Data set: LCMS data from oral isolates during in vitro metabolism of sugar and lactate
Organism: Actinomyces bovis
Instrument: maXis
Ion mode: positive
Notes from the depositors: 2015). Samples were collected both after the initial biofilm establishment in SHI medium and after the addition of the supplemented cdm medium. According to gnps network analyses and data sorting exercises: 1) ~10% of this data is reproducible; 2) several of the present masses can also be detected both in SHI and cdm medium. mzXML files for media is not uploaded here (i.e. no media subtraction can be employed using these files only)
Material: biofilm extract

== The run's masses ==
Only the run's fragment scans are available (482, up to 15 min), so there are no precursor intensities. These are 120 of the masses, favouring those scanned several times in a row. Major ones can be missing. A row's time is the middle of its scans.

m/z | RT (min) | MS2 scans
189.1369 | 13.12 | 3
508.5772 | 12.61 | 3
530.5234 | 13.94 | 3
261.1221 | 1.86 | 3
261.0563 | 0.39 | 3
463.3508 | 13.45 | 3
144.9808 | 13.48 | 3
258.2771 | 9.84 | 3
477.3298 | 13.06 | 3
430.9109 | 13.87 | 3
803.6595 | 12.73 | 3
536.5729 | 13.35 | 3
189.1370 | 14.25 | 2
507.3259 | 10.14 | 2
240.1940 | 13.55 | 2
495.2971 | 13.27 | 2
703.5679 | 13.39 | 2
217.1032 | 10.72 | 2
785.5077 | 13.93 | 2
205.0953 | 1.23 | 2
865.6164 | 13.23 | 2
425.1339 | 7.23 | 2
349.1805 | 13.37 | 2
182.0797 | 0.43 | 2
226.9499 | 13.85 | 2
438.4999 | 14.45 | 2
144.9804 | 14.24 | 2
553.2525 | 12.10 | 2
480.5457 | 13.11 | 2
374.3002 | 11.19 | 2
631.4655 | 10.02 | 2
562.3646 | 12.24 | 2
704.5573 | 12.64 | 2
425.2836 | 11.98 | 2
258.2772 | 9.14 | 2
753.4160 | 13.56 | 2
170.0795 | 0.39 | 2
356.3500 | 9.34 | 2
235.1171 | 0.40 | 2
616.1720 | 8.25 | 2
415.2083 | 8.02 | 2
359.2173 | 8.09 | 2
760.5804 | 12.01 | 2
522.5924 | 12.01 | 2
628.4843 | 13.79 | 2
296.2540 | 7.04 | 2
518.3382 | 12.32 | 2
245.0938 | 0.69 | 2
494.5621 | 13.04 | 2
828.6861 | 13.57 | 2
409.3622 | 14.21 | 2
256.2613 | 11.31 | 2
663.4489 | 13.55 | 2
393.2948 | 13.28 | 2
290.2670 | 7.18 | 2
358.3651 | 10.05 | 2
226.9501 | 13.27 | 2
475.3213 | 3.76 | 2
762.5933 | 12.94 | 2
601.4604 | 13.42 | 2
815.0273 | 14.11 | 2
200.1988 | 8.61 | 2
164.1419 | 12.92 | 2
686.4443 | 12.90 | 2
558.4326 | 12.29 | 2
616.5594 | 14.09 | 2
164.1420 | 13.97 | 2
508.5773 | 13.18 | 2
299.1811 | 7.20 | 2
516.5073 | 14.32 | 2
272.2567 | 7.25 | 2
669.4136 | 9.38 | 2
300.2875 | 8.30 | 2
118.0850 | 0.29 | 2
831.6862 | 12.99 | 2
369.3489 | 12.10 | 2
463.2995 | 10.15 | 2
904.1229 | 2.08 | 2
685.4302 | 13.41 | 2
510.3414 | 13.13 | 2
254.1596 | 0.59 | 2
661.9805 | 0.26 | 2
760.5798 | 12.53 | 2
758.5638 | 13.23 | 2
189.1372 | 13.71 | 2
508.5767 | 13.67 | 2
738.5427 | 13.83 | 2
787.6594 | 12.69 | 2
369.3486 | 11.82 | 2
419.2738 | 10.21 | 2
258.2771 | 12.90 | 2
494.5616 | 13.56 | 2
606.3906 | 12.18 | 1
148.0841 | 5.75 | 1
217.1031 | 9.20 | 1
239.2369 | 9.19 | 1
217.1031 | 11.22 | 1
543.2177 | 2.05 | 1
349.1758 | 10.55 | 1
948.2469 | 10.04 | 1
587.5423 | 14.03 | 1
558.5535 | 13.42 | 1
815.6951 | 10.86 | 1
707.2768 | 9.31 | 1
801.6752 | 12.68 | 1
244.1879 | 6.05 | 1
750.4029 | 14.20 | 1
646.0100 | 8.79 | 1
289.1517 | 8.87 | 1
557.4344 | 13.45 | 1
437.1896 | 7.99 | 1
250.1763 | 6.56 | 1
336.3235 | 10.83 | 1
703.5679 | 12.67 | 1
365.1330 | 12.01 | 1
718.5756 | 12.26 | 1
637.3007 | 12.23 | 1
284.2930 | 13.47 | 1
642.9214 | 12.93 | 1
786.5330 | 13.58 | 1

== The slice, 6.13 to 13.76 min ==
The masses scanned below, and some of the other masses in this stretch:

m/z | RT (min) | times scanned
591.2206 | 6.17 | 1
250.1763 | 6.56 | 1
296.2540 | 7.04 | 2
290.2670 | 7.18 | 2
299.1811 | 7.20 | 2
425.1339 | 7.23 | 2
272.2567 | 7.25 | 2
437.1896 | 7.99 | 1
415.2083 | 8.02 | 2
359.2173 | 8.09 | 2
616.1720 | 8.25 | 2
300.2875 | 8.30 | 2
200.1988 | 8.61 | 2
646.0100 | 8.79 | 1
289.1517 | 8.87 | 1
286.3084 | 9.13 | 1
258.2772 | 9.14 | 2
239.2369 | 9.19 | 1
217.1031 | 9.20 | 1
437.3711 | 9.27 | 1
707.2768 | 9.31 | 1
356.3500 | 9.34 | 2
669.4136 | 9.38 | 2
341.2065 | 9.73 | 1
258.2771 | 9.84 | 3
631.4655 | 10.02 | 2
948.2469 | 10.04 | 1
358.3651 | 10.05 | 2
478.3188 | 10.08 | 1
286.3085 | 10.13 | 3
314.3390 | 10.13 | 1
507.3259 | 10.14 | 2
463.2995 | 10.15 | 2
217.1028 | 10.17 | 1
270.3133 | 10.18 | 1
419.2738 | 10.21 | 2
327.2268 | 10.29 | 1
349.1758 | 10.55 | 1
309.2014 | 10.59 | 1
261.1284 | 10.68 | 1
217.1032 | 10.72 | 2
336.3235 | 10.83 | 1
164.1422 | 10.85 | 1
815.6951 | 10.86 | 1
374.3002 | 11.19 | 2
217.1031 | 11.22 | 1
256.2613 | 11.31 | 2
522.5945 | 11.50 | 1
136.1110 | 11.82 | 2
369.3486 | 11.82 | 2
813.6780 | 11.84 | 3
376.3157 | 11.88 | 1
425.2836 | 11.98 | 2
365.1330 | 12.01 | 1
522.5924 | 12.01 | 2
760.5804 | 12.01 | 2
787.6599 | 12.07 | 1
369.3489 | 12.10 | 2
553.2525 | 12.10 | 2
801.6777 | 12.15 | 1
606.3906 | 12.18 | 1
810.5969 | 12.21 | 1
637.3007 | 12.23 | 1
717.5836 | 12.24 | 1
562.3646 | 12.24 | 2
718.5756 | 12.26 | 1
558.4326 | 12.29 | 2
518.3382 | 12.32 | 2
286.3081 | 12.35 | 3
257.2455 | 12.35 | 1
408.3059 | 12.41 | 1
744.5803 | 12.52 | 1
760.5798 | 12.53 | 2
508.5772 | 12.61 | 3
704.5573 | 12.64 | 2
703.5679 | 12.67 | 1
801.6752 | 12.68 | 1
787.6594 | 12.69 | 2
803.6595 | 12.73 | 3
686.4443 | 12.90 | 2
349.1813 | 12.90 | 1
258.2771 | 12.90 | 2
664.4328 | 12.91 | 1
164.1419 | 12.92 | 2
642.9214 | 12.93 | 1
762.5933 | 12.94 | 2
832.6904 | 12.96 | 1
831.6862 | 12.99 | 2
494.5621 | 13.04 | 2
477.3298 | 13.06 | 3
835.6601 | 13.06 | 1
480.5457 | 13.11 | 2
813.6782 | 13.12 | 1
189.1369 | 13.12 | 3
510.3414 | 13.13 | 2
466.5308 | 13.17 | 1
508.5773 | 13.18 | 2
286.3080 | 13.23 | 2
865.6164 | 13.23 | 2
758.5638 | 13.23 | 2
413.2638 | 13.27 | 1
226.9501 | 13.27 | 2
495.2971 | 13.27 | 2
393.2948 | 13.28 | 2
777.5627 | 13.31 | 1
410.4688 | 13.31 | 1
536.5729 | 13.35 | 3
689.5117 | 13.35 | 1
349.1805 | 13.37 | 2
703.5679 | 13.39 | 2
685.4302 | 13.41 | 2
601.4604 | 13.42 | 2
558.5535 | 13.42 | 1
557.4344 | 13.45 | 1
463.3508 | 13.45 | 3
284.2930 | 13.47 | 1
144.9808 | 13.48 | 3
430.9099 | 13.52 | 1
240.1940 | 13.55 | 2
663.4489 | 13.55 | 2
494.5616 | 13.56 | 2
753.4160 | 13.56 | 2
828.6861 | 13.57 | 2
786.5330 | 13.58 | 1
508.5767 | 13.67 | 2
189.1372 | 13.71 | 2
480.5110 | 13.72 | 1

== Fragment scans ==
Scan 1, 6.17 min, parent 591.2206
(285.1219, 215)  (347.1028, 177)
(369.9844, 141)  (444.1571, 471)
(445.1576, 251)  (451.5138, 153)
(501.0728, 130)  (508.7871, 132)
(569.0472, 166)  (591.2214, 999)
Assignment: Precursor loses C6H10O4 to 445.1576.

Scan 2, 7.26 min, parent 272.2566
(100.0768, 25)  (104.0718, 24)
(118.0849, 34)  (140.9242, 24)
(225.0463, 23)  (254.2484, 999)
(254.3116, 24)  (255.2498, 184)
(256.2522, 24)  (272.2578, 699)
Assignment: Likely formula C16H33NO2 ([M+H]+, ion C16H34NO2+). A better scan would help confirm this.
Fragment ions: m/z 272.2578 C16H34NO2+ (precursor); m/z 254.2484 C16H32NO+ loss of H2O

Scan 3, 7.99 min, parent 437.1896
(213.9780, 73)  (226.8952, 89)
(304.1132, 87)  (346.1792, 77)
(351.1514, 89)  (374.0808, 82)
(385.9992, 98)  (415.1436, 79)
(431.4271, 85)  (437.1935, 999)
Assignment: Best ion formula, uncertain: C24H30NaO6+. Another ion of the same compound would help confirm this.

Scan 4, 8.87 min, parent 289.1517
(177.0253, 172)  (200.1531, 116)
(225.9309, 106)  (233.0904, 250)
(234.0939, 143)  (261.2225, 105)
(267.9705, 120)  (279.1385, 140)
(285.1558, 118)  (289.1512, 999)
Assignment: Best ion formula, uncertain: C12H27NaO4P+. A better scan would help confirm this.

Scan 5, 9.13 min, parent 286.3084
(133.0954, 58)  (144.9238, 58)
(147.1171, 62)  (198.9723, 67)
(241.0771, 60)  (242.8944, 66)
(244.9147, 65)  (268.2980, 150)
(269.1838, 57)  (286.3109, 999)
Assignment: Best ion formula, uncertain: C18H40NO+. A better scan would help confirm this.

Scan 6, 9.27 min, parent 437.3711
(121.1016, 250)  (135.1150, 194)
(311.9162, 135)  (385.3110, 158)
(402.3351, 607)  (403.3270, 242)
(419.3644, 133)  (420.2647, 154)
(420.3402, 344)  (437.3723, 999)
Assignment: Precursor loses NH3 to 420.3402. Fragments with one fitting formula: 121.1016 C9H13+.

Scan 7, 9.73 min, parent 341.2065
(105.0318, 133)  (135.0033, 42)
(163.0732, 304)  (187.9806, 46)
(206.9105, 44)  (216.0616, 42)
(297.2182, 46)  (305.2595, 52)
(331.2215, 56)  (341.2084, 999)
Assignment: Best ion formula, uncertain: C20H30NaO3+. Another ion of the same compound would help confirm this.
Fragment ions: m/z 341.2084 C20H30NaO3+ (precursor); m/z 297.2182 C19H30NaO+ loss of CO2; m/z 135.0033 C5H4NaO3+

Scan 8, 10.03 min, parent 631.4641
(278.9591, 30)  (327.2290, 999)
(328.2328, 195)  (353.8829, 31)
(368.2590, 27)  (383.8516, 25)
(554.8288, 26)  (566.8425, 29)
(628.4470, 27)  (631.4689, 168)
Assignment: Best ion formula, uncertain: C40H64NaO4+.

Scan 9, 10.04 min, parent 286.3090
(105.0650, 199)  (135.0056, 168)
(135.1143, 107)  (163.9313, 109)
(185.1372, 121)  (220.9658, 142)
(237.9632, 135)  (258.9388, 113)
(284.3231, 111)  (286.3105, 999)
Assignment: Best ion formula, uncertain: C18H40NO+. A better scan would help confirm this. Much of the strong signal is not assigned to this ion.

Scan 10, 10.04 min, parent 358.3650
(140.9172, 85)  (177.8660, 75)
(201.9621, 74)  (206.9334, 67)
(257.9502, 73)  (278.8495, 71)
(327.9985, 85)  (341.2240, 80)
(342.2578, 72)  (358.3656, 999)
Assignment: Best ion formula, uncertain: C22H48NO2+. A better scan would help confirm this.

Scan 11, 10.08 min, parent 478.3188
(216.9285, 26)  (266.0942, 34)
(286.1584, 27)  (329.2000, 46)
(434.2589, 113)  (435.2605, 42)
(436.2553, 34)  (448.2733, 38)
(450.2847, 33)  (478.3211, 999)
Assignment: Best ion formula, uncertain: C33H40N3+.

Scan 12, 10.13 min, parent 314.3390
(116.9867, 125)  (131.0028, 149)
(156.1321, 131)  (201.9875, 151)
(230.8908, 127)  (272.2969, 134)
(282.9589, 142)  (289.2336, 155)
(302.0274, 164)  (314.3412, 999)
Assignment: Best ion formula, uncertain: C20H44NO+. A better scan would help confirm this. Much of the strong signal is not assigned to this ion.

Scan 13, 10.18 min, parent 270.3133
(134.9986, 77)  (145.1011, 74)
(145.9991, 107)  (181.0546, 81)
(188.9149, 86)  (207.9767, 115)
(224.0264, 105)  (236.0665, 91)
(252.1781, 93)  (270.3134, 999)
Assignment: Best ion formula, uncertain: C18H40N+. A better scan would help confirm this.

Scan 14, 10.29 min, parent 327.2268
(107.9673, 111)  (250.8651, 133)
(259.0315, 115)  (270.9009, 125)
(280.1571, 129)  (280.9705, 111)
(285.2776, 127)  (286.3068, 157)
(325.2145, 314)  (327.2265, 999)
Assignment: Best ion formula, uncertain: C20H32NaO2+. Another ion of the same compound would help confirm this.

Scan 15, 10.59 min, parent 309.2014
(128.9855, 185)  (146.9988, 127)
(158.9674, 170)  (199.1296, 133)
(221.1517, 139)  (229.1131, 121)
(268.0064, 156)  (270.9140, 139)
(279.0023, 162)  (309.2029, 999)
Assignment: Best ion formula, uncertain: C16H30NaO4+. A better scan would help confirm this.

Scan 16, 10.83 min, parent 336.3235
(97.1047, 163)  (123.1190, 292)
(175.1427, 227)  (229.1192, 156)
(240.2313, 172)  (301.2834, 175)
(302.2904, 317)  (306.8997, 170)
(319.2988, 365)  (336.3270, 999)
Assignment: Best ion formula, uncertain: C22H42NO+. A better scan would help confirm this. Much of the strong signal is not assigned to this ion.

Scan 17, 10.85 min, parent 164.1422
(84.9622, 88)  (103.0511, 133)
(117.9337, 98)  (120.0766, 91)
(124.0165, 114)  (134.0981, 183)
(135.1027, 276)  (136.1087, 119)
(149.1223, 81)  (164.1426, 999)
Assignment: Best ion formula, uncertain: C11H18N+. A better scan would help confirm this.

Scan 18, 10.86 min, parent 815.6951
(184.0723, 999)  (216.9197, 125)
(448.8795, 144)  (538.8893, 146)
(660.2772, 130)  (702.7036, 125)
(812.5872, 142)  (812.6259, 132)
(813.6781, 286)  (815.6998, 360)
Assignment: Best ion formula, uncertain: C47H96N2O6P+. A better scan would help confirm this.

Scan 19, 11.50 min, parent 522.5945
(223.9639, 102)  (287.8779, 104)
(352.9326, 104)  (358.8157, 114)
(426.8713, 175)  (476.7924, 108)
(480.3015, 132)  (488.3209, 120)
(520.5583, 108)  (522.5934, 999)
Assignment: Best ion formula, uncertain: C36H76N+. A better scan would help confirm this.

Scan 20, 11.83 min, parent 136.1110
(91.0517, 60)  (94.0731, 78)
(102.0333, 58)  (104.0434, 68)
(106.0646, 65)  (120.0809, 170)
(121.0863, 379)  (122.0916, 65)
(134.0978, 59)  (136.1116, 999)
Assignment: Best ion formula, uncertain: C9H14N+. A better scan would help confirm this.

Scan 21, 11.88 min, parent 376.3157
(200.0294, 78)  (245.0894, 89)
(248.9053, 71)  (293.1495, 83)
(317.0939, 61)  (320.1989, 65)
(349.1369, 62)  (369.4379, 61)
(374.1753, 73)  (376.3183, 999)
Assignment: Best ion formula, uncertain: C22H43NNaO2+. Another ion of the same compound would help confirm this.

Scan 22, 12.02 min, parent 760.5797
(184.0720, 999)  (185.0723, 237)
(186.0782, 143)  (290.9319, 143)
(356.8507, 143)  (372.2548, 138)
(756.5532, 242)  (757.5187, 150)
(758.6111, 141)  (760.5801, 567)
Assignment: Best ion formula, uncertain: C42H83NO8P+. A better scan would help confirm this.

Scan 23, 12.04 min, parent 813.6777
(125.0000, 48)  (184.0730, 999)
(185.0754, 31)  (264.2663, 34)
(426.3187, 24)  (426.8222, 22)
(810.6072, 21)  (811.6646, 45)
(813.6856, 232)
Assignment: Probably SM 42:2;O2, C47H93N2O6P, as [M+H]+. A better scan would help confirm this.
Fragment ions: m/z 813.6856 C47H94N2O6P+ (precursor); m/z 184.0730 C5H15NO4P+; m/z 125.0000 C2H6O4P+

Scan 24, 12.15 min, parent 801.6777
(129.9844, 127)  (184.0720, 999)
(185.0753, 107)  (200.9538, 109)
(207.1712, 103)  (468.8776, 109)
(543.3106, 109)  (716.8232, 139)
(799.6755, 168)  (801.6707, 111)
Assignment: A weak lead: SM 41:1;O2, C46H93N2O6P, [M+H]+. A better scan would help confirm this.
Fragment ions: m/z 207.1712 C9H23N2O3+; m/z 184.0720 C5H15NO4P+

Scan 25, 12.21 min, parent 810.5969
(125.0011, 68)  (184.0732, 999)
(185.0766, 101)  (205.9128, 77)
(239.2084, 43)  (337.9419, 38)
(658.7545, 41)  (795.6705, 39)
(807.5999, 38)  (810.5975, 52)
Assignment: Likely formula C46H84NO8P ([M+H]+, ion C46H85NO8P+). Class: Glycerophospholipids.
Fragment ions: m/z 810.5975 C46H85NO8P+ (precursor); m/z 125.0011 C2H6O4P+

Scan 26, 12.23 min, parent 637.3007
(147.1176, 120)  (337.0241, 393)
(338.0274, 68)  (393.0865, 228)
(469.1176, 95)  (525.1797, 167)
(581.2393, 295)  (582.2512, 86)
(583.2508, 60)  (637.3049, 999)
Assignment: Best ion formula, uncertain: C33H51O8P2+.
Fragment ions: m/z 637.3049 C33H51O8P2+ (precursor); m/z 583.2508 C29H45O8P2+ loss of C4H6; m/z 581.2393 C29H43O8P2+ loss of C4H8; m/z 525.1797 C25H35O8P2+ loss of C8H16; m/z 469.1176 C21H27O8P2+ loss of C12H24; m/z 393.0865 C15H23O8P2+; m/z 147.1176 C11H15+
Chance of each structure for C33H50O8P2 [M+H]+: CC(C)(C)c1ccc(OP2(=O)OCC3(CO2)COP(=O)(Oc2ccc(C(C)(C)C)cc2C(C)(C)C)OC3)c(C(C)(C)C)c1, p=47%; other, p=53%

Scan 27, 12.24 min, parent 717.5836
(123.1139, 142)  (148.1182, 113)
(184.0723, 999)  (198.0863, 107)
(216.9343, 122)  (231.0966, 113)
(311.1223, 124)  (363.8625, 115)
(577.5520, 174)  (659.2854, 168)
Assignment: A weak lead: SM 35:2;O2, C40H79N2O6P, [M+H]+. The selected precursor is its M+2 isotope peak.

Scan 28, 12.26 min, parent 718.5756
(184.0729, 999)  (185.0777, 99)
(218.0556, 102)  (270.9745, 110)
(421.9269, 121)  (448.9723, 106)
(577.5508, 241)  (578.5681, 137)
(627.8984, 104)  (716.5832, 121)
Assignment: Best ion formula, uncertain: C40H81NO7P+.
Fragment ions: m/z 577.5508 C38H73O3+ loss of C2H8NO4P; m/z 218.0556 C8H13NO4P+; m/z 184.0729 C5H15NO4P+

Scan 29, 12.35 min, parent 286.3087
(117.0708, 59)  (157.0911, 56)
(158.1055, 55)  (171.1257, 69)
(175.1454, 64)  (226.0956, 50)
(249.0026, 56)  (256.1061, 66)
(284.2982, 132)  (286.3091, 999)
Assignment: Best ion formula, uncertain: C18H40NO+. A better scan would help confirm this.

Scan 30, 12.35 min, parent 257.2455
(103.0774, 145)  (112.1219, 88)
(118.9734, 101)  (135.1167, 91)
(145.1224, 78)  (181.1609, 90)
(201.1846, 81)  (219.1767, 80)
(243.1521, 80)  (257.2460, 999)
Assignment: Best ion formula, uncertain: C16H33O2+. A better scan would help confirm this.

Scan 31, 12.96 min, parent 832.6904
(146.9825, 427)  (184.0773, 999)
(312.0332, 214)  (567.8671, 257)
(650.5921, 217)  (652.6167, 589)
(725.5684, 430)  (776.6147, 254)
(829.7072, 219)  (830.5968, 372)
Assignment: Precursor loses C6H12O6 to 652.6167.

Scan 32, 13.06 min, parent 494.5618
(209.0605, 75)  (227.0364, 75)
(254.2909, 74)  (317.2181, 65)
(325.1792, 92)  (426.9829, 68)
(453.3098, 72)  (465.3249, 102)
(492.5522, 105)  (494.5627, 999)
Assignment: Best ion formula, uncertain: C34H72N+. A better scan would help confirm this.

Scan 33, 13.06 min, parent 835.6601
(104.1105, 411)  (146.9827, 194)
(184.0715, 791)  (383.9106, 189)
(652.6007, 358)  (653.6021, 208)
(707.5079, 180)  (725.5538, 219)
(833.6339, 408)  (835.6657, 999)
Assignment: Best ion formula, uncertain: C47H93N2NaO6P+. A better scan would help confirm this.
Fragment ions: m/z 835.6657 C47H93N2NaO6P+ (precursor); m/z 707.5079 C38H73N2NaO6P+ loss of C9H20

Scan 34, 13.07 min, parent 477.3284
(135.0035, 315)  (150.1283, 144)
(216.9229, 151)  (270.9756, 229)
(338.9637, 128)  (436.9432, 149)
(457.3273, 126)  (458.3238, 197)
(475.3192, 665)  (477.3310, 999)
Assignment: Fragments with one fitting formula: 150.1283 C10H16N+.

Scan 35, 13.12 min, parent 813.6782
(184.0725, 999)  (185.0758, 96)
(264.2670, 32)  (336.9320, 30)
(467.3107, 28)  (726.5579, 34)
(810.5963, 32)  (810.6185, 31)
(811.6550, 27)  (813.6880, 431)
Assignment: Likely formula C47H93N2O6P ([M+H]+, ion C47H94N2O6P+). A better scan would help confirm this.
Fragment ions: m/z 813.6880 C47H94N2O6P+ (precursor); m/z 184.0725 C5H15NO4P+

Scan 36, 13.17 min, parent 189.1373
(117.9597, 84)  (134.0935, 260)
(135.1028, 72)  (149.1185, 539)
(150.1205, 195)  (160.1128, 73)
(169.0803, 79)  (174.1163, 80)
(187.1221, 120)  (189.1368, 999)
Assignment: Composition C12H17N2+; not identified further. A better scan would help confirm this.
Fragment ions: m/z 189.1368 C12H17N2+ (precursor); m/z 160.1128 C11H14N+ loss of CH3N

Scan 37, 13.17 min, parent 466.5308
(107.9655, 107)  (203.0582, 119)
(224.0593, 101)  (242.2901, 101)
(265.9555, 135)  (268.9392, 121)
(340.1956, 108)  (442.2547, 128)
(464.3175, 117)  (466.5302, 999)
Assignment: Best ion formula, uncertain: C32H68N+. A better scan would help confirm this.

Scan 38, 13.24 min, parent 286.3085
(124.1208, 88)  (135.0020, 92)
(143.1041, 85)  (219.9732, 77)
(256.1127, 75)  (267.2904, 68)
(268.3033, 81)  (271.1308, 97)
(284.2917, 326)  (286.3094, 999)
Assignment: Formula candidates: C18H40NO+, score 0.09.

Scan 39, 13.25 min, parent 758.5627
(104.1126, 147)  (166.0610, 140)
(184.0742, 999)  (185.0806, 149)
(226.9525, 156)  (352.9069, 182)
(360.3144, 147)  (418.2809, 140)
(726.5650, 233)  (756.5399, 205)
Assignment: Best ion formula, uncertain: C42H81NO8P+. A better scan would help confirm this.

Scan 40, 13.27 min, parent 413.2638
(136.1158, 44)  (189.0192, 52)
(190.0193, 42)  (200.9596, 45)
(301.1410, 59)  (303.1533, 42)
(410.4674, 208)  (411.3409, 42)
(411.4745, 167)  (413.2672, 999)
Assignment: Best ion formula, uncertain: C24H38NaO4+. A better scan would help confirm this.

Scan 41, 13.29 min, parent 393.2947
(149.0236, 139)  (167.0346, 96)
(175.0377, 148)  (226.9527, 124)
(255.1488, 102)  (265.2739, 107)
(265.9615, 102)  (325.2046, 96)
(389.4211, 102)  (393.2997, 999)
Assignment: Best ion formula, uncertain: C22H42NaO4+. A better scan would help confirm this.

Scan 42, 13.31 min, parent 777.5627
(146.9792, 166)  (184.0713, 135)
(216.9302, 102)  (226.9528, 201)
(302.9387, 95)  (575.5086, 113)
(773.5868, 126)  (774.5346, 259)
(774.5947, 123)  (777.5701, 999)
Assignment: Unassigned.

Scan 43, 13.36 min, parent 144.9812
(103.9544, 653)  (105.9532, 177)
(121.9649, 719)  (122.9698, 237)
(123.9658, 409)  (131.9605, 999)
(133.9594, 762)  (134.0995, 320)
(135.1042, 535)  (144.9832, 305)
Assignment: Reads as inorganic or metal-containing ion.

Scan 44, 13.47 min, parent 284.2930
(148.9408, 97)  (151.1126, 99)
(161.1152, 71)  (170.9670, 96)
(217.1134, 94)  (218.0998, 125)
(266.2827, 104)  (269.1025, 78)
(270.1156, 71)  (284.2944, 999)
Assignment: Best ion formula, uncertain: C18H38NO+. A better scan would help confirm this.

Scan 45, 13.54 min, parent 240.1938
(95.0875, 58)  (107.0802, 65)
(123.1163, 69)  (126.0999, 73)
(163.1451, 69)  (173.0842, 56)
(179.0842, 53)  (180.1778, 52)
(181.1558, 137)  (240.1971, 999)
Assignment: Best ion formula, uncertain: C14H26NO2+. A better scan would help confirm this.

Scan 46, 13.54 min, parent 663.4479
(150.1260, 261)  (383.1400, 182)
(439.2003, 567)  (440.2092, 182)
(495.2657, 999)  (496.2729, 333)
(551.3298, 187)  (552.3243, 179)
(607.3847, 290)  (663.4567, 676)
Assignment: Tentatively Tris(2,4-di-tert-butylphenyl)phosphate, CC(C)(C)c1ccc(OP(=O)(Oc2ccc(C(C)(C)C)cc2C(C)(C)C)Oc2ccc(C(C)(C)C)cc2C(C)(C)C)c(C(C)(C)C)c1 (C42H63O4P, [M+H]+). A better scan would help confirm this.
Fragment ions: m/z 663.4567 C42H64O4P+ (precursor); m/z 607.3847 C38H56O4P+ loss of C4H8; m/z 551.3298 C34H48O4P+ loss of C8H16; m/z 495.2657 C30H40O4P+ loss of C12H24; m/z 439.2003 C26H32O4P+; m/z 383.1400 C22H24O4P+
Chance of each structure for C42H63O4P [M+H]+: Tris(2,4-di-tert-butylphenyl)phosphate, CC(C)(C)c1ccc(OP(=O)(Oc2ccc(C(C)(C)C)cc2C(C)(C)C)Oc2ccc(C(C)(C)C)cc2C(C)(C)C)c(C(C)(C)C)c1, p=70%; tris(2,6-ditert-butylphenyl) phosphate, CC(C)(C)c1cccc(C(C)(C)C)c1OP(=O)(Oc1c(C(C)(C)C)cccc1C(C)(C)C)Oc1c(C(C)(C)C)cccc1C(C)(C)C, p=3%; tris(2,5-ditert-butylphenyl) phosphate, CC(C)(C)c1ccc(C(C)(C)C)c(OP(=O)(Oc2cc(C(C)(C)C)ccc2C(C)(C)C)Oc2cc(C(C)(C)C)ccc2C(C)(C)C)c1, p=3%; other, p=24%

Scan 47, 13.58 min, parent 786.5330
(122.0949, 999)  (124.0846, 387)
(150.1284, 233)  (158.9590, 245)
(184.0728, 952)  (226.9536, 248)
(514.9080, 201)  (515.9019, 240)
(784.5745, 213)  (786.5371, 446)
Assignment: Best ion formula, uncertain: C42H77NO10P+.

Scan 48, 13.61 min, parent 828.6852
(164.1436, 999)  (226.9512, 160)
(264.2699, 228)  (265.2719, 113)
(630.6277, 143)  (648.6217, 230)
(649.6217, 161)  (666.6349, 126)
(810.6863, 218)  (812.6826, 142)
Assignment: A weak lead: HexCer 42:1;O3, C48H93NO9, [M+H]+. A better scan would help confirm this.
Fragment ions: m/z 810.6863 C48H92NO8+ loss of H2O; m/z 666.6349 C42H84NO4+ loss of C6H10O5; m/z 649.6217 C46H81O+; m/z 648.6217 C42H82NO3+ loss of C6H12O6; m/z 264.2699 C18H34N+; m/z 164.1436 C11H18N+

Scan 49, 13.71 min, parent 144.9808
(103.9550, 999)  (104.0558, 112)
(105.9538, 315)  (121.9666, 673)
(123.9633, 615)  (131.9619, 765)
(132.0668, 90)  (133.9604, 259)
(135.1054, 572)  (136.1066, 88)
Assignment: Reads as inorganic or metal-containing ion.

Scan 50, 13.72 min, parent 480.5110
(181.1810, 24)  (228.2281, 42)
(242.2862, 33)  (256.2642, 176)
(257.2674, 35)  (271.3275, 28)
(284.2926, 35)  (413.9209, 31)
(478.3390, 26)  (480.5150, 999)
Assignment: Best ion formula, uncertain: C32H66NO+. A better scan would help confirm this.

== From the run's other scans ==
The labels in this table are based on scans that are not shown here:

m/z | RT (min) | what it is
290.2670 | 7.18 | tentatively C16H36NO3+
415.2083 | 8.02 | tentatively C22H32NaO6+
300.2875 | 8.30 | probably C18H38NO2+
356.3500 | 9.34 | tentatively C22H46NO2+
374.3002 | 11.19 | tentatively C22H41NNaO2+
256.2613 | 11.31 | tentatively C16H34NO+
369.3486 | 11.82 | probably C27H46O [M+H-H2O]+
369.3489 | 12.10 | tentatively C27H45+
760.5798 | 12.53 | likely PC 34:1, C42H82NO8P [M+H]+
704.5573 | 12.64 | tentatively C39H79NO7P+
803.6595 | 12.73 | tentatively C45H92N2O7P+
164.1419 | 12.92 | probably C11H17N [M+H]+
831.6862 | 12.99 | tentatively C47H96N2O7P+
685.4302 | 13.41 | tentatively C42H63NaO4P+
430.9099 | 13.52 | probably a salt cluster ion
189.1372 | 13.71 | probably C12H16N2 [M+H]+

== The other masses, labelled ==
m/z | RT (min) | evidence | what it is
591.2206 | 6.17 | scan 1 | unknown
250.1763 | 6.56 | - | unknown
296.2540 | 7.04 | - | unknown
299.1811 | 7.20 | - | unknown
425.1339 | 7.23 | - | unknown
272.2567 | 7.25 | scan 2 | probably C16H33NO2 [M+H]+
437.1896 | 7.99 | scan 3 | tentatively C24H30NaO6+
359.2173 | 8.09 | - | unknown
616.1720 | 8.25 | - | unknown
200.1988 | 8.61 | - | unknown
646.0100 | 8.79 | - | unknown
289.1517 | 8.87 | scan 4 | tentatively C12H27NaO4P+
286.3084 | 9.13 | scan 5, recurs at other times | tentatively C18H40NO+ (perhaps background, or a peak's tail)
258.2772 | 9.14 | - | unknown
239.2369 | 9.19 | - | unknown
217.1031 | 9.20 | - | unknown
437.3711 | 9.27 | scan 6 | unknown
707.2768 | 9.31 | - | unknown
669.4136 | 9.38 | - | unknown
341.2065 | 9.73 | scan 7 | tentatively C20H30NaO3+
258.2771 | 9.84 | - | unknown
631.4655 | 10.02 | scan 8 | tentatively C40H64NaO4+
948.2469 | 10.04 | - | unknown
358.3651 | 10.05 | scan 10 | tentatively C22H48NO2+
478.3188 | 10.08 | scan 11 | tentatively C33H40N3+
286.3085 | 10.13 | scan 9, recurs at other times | tentatively C18H40NO+ (the spectrum may be mixed) (perhaps background, or a peak's tail)
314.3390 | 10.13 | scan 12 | tentatively C20H44NO+ (the spectrum may be mixed)
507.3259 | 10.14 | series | probably an ethoxylated polymer, in a series with steps of C2H4O
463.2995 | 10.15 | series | probably an ethoxylated polymer, in a series with steps of C2H4O
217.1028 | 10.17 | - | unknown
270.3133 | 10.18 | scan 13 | tentatively C18H40N+
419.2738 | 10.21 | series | probably an ethoxylated polymer, in a series with steps of C2H4O
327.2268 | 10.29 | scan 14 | tentatively C20H32NaO2+
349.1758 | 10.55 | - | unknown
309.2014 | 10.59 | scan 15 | tentatively C16H30NaO4+
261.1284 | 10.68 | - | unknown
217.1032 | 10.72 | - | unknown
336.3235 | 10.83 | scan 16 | tentatively C22H42NO+ (the spectrum may be mixed)
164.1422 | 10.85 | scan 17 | tentatively C11H18N+
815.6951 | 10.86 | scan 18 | tentatively C47H96N2O6P+
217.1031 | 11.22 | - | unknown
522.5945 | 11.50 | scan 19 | tentatively C36H76N+
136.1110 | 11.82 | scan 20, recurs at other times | tentatively C9H14N+ (perhaps background, or a peak's tail)
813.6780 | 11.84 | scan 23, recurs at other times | likely SM 42:2;O2, C47H93N2O6P [M+H]+ (perhaps background, or a peak's tail)
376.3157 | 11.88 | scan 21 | tentatively C22H43NNaO2+
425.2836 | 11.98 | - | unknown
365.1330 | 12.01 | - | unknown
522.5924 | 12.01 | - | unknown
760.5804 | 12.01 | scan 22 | tentatively C42H83NO8P+
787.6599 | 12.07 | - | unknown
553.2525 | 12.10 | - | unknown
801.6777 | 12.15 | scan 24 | tentatively SM 41:1;O2, C46H93N2O6P [M+H]+
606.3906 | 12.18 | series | probably an ethoxylated polymer, in a series with steps of C2H4O
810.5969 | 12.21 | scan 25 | probably C46H84NO8P [M+H]+
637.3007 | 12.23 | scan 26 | tentatively C33H51O8P2+
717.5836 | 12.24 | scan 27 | perhaps an isotope peak of C40H80N2O6P+
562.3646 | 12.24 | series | probably an ethoxylated polymer, in a series with steps of C2H4O
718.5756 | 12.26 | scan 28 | tentatively C40H81NO7P+
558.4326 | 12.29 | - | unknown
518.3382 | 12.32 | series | probably an ethoxylated polymer, in a series with steps of C2H4O
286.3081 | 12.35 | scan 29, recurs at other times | tentatively C18H40NO+ (perhaps background, or a peak's tail)
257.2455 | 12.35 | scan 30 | tentatively C16H33O2+
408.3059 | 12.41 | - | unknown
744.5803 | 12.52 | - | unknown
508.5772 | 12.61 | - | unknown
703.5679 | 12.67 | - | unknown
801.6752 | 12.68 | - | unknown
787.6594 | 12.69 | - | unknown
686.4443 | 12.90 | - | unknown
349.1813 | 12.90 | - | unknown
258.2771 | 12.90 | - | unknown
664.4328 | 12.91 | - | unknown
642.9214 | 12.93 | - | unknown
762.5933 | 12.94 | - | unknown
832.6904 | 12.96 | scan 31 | unknown
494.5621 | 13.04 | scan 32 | tentatively C34H72N+
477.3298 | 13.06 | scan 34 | unknown
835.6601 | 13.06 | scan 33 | tentatively C47H93N2NaO6P+
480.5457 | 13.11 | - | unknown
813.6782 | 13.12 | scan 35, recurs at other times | probably C47H93N2O6P [M+H]+ (perhaps background, or a peak's tail)
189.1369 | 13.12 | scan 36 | probably C12H17N2+
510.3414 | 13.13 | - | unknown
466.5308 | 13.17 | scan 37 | tentatively C32H68N+
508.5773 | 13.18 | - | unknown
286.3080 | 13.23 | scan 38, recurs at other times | unknown (perhaps background, or a peak's tail)
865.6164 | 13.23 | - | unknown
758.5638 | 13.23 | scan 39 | tentatively C42H81NO8P+
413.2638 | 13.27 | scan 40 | tentatively C24H38NaO4+
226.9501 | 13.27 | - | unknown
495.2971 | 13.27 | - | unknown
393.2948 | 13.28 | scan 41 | tentatively C22H42NaO4+
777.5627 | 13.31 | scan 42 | unknown
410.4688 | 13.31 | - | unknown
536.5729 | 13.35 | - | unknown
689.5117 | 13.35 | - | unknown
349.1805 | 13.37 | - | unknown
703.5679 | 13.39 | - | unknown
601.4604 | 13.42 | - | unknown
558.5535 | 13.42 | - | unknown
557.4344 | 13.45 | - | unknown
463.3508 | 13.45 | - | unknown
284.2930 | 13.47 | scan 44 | tentatively C18H38NO+
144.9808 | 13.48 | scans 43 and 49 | probably an inorganic or metal-containing ion
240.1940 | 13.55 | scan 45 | tentatively C14H26NO2+
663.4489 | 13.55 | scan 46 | tentatively Tris(2,4-di-tert-butylphenyl)phosphate, C42H63O4P [M+H]+, usually a lab contaminant
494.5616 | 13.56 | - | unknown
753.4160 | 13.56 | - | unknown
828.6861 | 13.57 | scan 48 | tentatively HexCer 42:1;O3, C48H93NO9 [M+H]+
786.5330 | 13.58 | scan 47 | tentatively C42H77NO10P+
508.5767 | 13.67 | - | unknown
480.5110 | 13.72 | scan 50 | tentatively C32H66NO+